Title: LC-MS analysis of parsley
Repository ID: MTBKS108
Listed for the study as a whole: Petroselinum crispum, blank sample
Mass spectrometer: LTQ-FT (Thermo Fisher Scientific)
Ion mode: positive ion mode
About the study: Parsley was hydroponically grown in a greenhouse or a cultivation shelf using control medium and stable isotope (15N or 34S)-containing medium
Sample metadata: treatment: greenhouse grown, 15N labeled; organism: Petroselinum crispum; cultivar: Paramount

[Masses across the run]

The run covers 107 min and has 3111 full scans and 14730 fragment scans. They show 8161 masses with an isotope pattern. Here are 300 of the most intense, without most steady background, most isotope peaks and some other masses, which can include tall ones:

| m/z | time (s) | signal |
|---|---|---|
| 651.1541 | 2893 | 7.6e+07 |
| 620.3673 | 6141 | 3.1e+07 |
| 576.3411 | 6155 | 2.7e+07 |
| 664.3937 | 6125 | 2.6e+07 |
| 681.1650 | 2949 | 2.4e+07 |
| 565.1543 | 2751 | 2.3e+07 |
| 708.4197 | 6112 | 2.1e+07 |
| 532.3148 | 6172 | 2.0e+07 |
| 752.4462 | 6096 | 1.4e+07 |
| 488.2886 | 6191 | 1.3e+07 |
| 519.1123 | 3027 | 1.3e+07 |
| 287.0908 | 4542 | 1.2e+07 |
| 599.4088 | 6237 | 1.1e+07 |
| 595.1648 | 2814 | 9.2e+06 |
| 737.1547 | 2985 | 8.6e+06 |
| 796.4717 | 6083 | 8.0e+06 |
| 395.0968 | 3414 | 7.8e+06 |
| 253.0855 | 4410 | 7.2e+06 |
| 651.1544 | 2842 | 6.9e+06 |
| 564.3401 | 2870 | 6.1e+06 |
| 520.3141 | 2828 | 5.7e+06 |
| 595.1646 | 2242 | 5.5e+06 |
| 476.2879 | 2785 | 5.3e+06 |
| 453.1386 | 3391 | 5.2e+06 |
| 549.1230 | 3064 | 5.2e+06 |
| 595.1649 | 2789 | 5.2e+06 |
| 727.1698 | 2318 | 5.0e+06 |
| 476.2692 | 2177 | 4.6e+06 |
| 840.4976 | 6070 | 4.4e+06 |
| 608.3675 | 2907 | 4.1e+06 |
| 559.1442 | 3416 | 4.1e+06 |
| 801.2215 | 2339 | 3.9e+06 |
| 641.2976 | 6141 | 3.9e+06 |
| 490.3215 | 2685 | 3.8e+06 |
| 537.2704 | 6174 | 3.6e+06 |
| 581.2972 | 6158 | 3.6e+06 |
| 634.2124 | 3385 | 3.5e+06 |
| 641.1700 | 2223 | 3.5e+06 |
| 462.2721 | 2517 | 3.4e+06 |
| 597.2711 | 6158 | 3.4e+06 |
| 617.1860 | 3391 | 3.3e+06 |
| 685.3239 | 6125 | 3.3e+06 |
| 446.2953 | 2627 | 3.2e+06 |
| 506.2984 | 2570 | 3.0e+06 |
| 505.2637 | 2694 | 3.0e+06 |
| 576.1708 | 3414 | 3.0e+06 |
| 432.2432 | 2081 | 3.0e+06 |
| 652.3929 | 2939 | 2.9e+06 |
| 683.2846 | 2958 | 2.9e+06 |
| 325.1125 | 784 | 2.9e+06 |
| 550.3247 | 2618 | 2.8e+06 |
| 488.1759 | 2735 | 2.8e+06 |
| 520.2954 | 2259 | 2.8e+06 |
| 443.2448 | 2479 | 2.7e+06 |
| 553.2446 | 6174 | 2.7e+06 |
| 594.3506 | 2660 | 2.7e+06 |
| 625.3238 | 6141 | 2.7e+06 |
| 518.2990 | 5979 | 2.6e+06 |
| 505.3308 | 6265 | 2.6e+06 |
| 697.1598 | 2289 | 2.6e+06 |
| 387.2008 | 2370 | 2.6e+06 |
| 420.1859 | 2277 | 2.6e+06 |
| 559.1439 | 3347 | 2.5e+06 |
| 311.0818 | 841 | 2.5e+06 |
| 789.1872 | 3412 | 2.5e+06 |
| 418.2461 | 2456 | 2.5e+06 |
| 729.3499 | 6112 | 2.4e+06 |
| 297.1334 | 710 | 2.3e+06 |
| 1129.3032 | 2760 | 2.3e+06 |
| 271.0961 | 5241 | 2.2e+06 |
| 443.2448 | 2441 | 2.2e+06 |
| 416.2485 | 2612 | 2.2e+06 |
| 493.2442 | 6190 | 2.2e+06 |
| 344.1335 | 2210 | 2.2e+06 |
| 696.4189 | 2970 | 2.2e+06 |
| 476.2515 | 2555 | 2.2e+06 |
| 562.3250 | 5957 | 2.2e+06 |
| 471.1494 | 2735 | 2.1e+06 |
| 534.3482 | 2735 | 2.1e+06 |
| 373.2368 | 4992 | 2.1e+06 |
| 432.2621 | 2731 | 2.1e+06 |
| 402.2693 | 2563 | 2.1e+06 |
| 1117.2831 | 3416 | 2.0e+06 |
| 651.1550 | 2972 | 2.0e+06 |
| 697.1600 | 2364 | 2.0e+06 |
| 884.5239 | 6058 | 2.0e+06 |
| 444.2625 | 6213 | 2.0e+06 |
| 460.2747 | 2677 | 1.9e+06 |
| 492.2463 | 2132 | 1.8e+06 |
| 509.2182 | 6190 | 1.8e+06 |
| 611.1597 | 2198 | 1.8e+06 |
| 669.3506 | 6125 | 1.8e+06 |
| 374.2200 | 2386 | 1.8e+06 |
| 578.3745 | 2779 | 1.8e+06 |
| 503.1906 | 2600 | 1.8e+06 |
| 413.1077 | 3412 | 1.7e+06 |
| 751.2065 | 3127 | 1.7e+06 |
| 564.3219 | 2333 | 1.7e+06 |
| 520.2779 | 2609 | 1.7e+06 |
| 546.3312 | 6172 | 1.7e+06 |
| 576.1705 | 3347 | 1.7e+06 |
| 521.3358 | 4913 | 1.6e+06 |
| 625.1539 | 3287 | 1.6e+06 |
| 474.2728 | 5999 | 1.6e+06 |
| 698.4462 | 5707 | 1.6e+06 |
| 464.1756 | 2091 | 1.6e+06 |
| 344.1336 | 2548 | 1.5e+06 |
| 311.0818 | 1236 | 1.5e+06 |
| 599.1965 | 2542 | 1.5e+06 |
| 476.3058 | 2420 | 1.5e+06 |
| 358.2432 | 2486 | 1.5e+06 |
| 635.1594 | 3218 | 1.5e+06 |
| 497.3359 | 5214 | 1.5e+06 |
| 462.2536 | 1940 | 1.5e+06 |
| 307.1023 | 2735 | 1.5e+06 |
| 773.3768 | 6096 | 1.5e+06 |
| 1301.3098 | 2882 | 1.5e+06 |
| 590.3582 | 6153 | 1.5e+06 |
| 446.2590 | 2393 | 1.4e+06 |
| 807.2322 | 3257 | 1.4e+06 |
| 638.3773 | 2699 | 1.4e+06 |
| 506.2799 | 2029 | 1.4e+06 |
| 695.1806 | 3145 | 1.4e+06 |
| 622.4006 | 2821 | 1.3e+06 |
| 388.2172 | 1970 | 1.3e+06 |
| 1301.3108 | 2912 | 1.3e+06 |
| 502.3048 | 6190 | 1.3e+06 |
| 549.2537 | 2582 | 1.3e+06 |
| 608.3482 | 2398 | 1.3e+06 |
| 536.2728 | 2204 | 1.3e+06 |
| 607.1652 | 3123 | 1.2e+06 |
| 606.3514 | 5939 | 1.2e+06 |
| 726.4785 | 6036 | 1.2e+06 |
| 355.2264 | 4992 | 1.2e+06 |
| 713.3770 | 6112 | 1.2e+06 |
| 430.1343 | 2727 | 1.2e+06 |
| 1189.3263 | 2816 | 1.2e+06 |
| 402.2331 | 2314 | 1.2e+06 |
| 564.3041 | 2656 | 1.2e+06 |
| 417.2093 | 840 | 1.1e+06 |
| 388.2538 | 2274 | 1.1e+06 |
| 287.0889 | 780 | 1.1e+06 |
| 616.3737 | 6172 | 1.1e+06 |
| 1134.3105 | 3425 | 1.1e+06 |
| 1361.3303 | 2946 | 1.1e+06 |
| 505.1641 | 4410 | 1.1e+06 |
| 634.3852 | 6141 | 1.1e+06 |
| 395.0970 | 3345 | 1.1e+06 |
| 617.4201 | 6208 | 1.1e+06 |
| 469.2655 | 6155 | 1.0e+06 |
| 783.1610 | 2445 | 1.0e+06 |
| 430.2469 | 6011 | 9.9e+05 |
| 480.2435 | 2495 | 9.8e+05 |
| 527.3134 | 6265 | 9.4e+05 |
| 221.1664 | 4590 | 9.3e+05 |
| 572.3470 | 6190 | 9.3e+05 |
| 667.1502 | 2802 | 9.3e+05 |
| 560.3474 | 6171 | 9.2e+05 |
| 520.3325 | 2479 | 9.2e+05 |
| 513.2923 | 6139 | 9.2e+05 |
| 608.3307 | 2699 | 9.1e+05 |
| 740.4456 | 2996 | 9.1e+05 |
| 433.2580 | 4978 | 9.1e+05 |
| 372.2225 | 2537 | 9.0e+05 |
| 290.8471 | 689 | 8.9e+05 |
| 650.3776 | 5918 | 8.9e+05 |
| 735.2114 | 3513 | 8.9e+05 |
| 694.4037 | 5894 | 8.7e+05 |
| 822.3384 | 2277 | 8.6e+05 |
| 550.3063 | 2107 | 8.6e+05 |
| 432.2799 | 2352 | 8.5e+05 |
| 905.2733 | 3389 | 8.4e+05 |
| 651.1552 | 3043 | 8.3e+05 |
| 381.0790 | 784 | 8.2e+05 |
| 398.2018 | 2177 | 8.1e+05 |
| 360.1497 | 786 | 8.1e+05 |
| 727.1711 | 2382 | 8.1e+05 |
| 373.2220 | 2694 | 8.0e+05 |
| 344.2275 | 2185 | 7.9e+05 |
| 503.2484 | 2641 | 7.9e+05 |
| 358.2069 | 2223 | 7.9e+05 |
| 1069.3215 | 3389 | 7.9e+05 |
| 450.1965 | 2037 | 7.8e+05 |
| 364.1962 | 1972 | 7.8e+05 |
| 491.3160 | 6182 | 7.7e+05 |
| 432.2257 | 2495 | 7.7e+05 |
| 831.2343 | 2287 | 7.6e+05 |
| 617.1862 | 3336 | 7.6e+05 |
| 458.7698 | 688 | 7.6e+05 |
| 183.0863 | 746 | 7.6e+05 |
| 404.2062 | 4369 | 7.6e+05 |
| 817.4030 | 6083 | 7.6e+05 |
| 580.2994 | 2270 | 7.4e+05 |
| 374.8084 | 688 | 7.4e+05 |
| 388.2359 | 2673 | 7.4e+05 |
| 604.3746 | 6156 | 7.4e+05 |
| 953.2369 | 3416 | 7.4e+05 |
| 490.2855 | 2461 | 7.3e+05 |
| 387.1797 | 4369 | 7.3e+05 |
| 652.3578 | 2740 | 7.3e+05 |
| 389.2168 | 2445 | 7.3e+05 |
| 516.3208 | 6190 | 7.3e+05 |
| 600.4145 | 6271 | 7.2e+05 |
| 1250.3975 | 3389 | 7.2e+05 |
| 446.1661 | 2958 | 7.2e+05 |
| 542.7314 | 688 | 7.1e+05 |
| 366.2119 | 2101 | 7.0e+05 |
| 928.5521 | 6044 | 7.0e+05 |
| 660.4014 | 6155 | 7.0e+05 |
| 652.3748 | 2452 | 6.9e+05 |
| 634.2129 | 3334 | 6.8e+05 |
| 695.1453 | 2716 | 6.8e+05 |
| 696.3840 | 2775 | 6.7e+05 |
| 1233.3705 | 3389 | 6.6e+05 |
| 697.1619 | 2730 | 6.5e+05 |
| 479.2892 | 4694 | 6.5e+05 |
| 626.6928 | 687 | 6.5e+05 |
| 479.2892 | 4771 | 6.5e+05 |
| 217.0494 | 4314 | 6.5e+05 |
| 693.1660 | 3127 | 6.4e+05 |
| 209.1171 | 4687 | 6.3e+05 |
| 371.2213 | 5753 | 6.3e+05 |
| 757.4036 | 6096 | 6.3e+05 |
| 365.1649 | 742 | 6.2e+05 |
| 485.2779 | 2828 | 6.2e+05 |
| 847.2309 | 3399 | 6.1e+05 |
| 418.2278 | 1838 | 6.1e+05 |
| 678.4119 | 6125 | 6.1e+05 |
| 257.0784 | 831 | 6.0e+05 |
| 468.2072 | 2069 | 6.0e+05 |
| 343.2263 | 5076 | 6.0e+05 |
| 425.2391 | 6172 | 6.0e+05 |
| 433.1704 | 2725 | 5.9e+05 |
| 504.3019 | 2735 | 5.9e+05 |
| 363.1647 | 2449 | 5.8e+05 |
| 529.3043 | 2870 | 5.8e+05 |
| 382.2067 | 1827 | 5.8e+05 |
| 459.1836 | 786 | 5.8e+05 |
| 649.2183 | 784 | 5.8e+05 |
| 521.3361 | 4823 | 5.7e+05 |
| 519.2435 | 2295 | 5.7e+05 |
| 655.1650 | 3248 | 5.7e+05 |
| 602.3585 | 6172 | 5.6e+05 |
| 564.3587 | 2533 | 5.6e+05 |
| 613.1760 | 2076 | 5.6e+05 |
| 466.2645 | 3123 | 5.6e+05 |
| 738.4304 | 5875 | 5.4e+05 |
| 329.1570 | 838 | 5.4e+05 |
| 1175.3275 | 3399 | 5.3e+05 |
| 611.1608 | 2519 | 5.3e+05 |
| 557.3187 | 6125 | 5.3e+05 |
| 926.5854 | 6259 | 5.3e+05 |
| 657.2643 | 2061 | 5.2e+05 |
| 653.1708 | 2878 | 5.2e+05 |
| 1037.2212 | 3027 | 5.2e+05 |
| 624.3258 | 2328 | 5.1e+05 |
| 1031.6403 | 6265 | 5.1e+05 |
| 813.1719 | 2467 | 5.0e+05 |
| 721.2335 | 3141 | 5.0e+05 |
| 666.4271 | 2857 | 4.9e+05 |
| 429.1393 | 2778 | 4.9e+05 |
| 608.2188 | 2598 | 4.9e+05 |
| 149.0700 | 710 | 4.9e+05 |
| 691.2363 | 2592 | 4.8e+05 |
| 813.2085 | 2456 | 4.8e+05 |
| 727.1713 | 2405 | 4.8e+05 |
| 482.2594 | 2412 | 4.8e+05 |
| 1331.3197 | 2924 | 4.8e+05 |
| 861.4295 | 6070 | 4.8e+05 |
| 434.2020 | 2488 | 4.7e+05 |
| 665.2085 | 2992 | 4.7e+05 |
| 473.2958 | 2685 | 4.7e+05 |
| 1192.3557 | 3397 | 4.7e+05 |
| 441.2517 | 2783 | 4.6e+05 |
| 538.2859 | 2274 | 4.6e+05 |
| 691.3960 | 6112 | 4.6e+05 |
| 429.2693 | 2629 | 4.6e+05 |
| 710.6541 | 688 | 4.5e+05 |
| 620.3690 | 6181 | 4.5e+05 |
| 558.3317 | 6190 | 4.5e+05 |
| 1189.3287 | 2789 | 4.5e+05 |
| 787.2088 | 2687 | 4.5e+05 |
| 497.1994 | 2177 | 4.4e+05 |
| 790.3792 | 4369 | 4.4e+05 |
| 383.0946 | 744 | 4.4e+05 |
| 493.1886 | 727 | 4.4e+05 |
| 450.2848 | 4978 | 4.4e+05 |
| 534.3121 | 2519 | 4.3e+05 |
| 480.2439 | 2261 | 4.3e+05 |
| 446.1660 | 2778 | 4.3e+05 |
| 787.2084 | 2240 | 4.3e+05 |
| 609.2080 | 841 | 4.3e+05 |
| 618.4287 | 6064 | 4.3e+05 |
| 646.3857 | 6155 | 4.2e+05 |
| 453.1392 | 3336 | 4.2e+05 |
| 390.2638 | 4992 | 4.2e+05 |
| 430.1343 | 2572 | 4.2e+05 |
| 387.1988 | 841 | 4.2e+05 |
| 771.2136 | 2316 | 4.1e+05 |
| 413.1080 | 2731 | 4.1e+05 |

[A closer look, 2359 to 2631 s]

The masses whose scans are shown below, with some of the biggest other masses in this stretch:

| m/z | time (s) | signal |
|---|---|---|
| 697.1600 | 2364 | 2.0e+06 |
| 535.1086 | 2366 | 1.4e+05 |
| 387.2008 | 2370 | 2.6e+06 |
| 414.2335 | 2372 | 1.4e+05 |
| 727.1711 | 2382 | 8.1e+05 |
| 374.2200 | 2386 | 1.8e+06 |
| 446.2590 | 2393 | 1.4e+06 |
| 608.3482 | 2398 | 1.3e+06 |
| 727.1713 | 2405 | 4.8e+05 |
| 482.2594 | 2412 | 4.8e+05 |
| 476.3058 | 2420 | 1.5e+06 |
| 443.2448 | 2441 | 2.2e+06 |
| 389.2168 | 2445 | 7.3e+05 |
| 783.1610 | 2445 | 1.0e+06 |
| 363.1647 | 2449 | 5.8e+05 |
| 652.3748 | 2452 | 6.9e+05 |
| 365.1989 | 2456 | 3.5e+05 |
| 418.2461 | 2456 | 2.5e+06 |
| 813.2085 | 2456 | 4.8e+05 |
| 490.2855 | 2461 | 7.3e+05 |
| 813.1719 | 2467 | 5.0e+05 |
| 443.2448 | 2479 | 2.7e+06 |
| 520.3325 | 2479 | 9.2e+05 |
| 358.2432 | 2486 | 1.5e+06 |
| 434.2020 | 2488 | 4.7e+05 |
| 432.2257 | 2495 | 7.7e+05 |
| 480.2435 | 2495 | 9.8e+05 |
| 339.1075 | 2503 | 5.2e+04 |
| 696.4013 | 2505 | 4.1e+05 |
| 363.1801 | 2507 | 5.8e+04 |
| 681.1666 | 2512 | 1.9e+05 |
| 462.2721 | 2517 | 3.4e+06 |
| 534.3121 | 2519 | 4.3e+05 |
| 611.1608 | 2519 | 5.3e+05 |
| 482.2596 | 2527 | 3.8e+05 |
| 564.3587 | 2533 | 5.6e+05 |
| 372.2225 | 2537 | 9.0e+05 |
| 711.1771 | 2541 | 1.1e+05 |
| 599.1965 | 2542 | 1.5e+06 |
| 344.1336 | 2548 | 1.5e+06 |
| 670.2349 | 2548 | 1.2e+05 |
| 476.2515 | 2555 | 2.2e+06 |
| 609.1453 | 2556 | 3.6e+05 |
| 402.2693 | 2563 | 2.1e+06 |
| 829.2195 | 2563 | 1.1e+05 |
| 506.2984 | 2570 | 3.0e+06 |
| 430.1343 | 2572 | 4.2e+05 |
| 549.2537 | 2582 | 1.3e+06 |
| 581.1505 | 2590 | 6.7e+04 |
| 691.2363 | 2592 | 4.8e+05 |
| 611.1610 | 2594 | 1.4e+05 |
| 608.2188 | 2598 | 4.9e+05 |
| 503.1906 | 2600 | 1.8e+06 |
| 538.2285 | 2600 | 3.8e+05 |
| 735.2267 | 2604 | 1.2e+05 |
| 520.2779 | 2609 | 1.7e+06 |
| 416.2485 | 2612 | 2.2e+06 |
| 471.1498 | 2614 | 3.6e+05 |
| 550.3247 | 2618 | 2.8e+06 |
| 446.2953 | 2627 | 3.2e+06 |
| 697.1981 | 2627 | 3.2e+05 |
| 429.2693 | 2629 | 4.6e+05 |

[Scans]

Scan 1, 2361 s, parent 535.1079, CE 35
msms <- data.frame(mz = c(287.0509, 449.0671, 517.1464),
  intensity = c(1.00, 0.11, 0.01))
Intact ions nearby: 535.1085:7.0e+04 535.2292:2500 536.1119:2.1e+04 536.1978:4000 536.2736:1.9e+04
Tentative composition C24H23O14+. A better scan would help confirm this.

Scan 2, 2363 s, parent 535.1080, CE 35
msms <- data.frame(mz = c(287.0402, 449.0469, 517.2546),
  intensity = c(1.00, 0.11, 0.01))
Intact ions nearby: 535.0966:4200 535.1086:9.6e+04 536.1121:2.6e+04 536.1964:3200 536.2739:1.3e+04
Tentative composition C24H23O14+. A better scan would help confirm this.
Peak formulas, by exact mass: 287.0402 C11H11O9+

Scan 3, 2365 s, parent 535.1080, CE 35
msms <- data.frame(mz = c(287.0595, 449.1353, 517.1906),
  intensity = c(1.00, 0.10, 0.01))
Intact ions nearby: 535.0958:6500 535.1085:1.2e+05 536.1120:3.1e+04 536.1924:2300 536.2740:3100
Tentative composition C24H23O14+. A better scan would help confirm this.

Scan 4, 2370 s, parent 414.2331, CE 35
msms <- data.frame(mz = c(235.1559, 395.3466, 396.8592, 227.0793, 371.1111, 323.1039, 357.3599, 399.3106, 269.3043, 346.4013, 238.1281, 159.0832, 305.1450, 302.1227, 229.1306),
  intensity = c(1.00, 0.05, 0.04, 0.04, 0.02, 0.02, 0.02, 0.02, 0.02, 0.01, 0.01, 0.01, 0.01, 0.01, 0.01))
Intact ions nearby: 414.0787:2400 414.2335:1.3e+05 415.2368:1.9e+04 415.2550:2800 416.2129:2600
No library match. Candidate ion formulas, none certain: C17H36NO10+, score 0.37.

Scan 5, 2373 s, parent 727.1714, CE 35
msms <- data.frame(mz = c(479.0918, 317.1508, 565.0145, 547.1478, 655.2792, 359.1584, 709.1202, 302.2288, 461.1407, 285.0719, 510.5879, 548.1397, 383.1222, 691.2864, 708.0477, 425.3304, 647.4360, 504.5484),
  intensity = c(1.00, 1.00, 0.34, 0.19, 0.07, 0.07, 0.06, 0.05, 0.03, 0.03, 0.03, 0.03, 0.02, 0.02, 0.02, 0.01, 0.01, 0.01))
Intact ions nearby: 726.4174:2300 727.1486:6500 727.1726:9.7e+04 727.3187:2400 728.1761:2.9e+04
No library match. No formula scored well.

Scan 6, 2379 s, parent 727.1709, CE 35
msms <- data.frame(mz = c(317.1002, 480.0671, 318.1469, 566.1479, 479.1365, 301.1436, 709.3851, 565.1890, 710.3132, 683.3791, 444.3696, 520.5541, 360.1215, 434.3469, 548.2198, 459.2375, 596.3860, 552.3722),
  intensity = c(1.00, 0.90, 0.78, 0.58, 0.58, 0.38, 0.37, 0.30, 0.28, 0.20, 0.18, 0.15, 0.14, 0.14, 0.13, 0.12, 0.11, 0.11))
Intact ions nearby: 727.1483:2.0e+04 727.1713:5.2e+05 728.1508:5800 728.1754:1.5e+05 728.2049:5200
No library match. Candidate ion formulas, none certain: C23H41N2O20P2+, score 0.12.

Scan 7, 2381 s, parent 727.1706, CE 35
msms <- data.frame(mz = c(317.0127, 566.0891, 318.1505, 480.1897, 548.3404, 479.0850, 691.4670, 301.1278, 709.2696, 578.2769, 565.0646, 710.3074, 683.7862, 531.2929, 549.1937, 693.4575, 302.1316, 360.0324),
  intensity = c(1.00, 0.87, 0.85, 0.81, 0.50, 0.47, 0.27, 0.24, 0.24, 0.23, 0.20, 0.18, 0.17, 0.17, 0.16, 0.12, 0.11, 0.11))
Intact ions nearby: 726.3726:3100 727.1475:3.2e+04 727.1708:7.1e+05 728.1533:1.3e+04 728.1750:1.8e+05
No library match. Candidate ion formulas, none certain: C25H36N4O19P+, score 0.11.

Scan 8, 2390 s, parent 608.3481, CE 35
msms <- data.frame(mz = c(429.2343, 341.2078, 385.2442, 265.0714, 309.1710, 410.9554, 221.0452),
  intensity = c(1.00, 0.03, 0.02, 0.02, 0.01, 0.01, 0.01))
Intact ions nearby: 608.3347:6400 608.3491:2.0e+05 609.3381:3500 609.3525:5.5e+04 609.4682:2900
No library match. No formula scored well.

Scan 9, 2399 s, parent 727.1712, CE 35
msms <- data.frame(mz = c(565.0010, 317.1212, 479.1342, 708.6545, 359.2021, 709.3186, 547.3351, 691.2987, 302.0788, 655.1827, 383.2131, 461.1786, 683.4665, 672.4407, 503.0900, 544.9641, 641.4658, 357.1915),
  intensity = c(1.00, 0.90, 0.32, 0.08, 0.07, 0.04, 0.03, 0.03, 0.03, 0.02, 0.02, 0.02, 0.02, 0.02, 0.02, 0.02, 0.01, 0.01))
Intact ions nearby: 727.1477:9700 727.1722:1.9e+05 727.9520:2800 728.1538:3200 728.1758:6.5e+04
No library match. No formula scored well.

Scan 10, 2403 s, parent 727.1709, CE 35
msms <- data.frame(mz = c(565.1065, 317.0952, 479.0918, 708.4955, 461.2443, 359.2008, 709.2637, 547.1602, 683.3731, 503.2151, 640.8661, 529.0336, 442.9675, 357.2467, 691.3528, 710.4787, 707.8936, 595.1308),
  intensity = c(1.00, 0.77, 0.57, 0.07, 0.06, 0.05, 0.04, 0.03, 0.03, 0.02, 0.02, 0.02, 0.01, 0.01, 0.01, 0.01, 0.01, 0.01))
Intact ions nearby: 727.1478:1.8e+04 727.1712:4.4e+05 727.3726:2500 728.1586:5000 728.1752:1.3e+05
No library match. Candidate ion formulas, none certain: C25H36N4O19P+, score 0.15.

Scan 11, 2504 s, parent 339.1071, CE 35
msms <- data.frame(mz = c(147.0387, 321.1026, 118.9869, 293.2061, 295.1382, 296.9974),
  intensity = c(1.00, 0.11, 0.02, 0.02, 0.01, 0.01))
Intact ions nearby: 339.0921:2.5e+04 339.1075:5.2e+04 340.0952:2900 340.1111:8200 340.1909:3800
Tentative composition C16H19O8+. Much of the strong signal is not assigned to this ion.

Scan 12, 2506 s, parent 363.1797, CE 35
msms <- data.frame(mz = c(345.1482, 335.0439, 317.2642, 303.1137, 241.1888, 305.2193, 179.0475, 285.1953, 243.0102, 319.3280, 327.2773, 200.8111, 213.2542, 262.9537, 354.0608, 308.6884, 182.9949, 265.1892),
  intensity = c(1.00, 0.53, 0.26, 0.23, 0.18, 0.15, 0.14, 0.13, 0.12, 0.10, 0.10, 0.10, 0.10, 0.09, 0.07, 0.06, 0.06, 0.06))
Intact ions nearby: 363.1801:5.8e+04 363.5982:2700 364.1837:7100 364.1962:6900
Tentative composition C20H27O6+. A better scan would help confirm this. Much of the strong signal is not assigned to this ion.

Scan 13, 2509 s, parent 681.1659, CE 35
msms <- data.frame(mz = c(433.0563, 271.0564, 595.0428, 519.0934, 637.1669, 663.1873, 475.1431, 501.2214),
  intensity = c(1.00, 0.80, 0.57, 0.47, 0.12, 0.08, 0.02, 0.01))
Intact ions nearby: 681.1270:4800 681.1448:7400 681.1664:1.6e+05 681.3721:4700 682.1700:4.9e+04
Tentative composition C30H33O18+. A better scan would help confirm this. Much of the strong signal is not assigned to this ion.

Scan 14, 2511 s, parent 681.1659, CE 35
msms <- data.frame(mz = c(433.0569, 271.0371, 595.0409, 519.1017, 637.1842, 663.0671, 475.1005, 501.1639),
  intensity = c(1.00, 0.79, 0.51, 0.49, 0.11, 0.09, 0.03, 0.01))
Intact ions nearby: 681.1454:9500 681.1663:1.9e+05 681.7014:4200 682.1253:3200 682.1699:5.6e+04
Tentative composition C30H33O18+. A better scan would help confirm this. Much of the strong signal is not assigned to this ion.

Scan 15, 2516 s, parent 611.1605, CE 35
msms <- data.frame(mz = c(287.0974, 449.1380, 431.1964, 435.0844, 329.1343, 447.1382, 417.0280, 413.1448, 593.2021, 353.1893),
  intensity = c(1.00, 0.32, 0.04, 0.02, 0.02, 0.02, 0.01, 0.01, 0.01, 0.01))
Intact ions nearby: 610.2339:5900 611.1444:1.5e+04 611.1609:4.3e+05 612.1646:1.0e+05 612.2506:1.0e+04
Composition C27H31O16+; not identified further.
Peak formulas, by exact mass: 287.0974 C9H19O10+

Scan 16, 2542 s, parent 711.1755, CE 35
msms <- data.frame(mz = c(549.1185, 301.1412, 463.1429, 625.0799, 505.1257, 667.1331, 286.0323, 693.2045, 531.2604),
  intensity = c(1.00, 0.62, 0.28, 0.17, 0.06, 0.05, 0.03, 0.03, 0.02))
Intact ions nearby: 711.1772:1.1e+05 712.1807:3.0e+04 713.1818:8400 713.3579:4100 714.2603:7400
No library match. Candidate ion formulas, none certain: C25H36N4O18P+, score 0.13.

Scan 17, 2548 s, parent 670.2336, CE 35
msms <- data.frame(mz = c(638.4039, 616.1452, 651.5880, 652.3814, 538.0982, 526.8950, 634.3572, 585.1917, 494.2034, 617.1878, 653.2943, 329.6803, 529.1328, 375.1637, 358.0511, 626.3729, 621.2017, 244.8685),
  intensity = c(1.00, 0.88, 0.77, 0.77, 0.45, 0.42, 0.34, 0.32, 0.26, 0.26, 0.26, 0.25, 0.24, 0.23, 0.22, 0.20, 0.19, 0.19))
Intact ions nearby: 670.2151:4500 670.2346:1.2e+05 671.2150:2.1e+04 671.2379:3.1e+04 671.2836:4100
Tentative composition C30H40NO16+. Much of the strong signal is not assigned to this ion.

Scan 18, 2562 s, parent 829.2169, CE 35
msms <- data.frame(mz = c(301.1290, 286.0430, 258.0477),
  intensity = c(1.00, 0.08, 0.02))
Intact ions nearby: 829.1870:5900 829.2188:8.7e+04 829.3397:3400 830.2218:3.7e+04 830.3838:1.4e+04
Tentative composition C39H41O20+. A better scan would help confirm this.
Peak formulas, by exact mass: 301.1290 C14H21O7+
Structure candidates for C39H40O20 [M+H]+, most likely first: COc1cc(-c2cc(=O)c3c(O)cc(OC4OC(CO)C(O)C(O)C4OC4OC(COC(C)=O)C(O)C(O)C4OC(=O)C=Cc4ccc(O)c(O)c4)cc3o2)ccc1O 0.17; other 0.83

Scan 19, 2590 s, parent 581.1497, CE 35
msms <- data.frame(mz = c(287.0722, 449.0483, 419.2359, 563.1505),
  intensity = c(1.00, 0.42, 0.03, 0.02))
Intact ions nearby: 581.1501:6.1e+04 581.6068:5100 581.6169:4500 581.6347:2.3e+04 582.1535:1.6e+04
Tentative composition C26H29O15+.

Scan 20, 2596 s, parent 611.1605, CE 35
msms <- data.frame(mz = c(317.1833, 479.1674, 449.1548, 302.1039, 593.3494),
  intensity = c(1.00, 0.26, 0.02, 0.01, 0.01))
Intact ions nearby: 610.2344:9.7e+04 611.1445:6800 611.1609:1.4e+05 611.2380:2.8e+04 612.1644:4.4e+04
Tentative composition C27H31O16+. A better scan would help confirm this. Much of the strong signal is not assigned to this ion.

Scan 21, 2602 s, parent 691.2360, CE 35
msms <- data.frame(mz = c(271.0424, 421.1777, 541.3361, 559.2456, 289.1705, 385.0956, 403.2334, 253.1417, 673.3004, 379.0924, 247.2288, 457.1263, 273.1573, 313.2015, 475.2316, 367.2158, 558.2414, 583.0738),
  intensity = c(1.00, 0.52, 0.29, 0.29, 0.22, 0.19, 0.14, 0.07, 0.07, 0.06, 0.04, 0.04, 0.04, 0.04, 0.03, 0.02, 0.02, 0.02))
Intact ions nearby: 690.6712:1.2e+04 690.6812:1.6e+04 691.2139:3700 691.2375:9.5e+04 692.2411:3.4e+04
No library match. No formula scored well.

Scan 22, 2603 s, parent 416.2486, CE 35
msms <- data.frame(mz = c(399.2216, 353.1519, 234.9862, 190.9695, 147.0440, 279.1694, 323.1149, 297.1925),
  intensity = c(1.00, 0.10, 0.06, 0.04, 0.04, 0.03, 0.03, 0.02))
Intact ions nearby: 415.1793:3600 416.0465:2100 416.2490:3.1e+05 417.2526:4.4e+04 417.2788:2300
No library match. Candidate ion formulas, none certain: C17H38NO10+, score 0.71. If right, neutral C17H34O10, [M+NH4]+. Assuming C17H38NO10+: peaks explained: 399.2216 C17H35O10+, 147.0440 C9H7O2+. Precursor loses NH3 to 399.2216.

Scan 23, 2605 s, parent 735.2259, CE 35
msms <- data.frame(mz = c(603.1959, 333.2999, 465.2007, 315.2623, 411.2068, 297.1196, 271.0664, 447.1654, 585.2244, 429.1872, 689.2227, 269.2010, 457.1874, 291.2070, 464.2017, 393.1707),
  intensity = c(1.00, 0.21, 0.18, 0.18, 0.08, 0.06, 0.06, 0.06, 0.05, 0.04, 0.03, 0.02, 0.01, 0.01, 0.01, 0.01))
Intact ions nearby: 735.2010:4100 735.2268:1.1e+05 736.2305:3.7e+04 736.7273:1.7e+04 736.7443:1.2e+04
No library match. No formula scored well.

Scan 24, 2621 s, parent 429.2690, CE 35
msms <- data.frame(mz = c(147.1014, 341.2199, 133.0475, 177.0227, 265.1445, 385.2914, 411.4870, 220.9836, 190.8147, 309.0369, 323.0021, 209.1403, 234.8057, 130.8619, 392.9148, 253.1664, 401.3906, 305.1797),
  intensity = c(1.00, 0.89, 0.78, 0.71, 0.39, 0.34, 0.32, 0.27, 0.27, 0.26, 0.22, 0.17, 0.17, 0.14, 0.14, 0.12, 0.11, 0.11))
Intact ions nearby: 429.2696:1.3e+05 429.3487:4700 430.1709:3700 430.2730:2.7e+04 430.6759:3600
Tentative composition C19H41O10+. Much of the strong signal is not assigned to this ion.

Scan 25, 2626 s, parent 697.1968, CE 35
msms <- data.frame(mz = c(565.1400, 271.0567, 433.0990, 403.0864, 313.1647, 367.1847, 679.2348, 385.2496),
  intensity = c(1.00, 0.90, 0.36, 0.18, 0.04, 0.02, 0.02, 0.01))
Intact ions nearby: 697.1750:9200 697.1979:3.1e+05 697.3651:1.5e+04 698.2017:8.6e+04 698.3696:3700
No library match. Candidate ion formulas, none certain: C25H38N4O17P+, score 0.10.

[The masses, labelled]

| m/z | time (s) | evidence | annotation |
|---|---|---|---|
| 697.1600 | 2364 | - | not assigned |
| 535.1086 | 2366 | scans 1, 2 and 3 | tentatively C24H23O14+ |
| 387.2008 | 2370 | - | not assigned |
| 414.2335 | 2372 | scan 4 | not assigned |
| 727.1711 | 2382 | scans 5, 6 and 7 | not assigned |
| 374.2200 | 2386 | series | likely an ethoxylated polymer, one of a series 44.026 Da apart in neutral mass |
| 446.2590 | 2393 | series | likely an ethoxylated polymer, one of a series 44.026 Da apart in neutral mass |
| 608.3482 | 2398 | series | likely an ethoxylated polymer, one of a series 44.026 Da apart in neutral mass |
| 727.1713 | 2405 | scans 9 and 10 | not assigned |
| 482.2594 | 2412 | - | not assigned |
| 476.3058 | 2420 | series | likely an ethoxylated polymer, one of a series 44.026 Da apart in neutral mass |
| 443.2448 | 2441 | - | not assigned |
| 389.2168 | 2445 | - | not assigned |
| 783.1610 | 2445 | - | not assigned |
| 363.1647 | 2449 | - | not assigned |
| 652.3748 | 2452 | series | likely an ethoxylated polymer, one of a series 44.026 Da apart in neutral mass |
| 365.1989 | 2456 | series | likely an ethoxylated polymer, one of a series 44.026 Da apart in neutral mass |
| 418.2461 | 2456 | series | likely an ethoxylated polymer, one of a series 44.026 Da apart in neutral mass |
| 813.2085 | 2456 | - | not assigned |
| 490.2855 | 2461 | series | likely an ethoxylated polymer, one of a series 44.026 Da apart in neutral mass |
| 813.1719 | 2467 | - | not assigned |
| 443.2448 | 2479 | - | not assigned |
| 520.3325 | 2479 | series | likely an ethoxylated polymer, one of a series 44.026 Da apart in neutral mass |
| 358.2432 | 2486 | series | likely an ethoxylated polymer, one of a series 44.026 Da apart in neutral mass |
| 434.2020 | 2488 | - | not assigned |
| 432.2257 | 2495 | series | likely an ethoxylated polymer, one of a series 44.026 Da apart in neutral mass |
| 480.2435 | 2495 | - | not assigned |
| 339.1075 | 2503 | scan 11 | tentatively C16H19O8+ (the spectrum may be mixed) |
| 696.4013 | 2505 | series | likely an ethoxylated polymer, one of a series 44.026 Da apart in neutral mass |
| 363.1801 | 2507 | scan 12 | tentatively C20H27O6+ (the spectrum may be mixed) |
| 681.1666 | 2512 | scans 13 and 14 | tentatively C30H33O18+ (the spectrum may be mixed) |
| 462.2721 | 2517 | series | likely an ethoxylated polymer, one of a series 44.026 Da apart in neutral mass |
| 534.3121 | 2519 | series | likely an ethoxylated polymer, one of a series 44.026 Da apart in neutral mass |
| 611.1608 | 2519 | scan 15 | C27H31O16+ |
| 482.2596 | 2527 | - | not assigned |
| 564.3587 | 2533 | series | likely an ethoxylated polymer, one of a series 44.026 Da apart in neutral mass |
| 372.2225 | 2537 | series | likely an ethoxylated polymer, one of a series 44.026 Da apart in neutral mass |
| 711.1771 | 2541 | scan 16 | not assigned |
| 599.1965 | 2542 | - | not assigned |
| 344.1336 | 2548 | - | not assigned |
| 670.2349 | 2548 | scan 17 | tentatively C30H40NO16+ (the spectrum may be mixed) |
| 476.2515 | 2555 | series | likely an ethoxylated polymer, one of a series 44.026 Da apart in neutral mass |
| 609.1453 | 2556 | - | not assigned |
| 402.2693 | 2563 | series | likely an ethoxylated polymer, one of a series 44.026 Da apart in neutral mass |
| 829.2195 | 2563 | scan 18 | tentatively C39H41O20+ |
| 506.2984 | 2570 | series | likely an ethoxylated polymer, one of a series 44.026 Da apart in neutral mass |
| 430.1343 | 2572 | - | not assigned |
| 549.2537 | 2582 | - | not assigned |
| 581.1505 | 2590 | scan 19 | tentatively C26H29O15+ |
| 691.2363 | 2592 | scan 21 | not assigned |
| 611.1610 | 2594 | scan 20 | tentatively C27H31O16+ (the spectrum may be mixed) |
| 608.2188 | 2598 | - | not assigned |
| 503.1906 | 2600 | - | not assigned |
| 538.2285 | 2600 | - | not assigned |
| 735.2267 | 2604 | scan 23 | not assigned |
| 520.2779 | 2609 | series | likely an ethoxylated polymer, one of a series 44.026 Da apart in neutral mass |
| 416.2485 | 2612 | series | likely an ethoxylated polymer, one of a series 44.026 Da apart in neutral mass |
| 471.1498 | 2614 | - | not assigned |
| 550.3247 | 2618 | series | likely an ethoxylated polymer, one of a series 44.026 Da apart in neutral mass |
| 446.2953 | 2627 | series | likely an ethoxylated polymer, one of a series 44.026 Da apart in neutral mass |
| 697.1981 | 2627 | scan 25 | not assigned |
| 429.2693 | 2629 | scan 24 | tentatively C19H41O10+ (the spectrum may be mixed), in a PEG-type series, so probably a contaminant |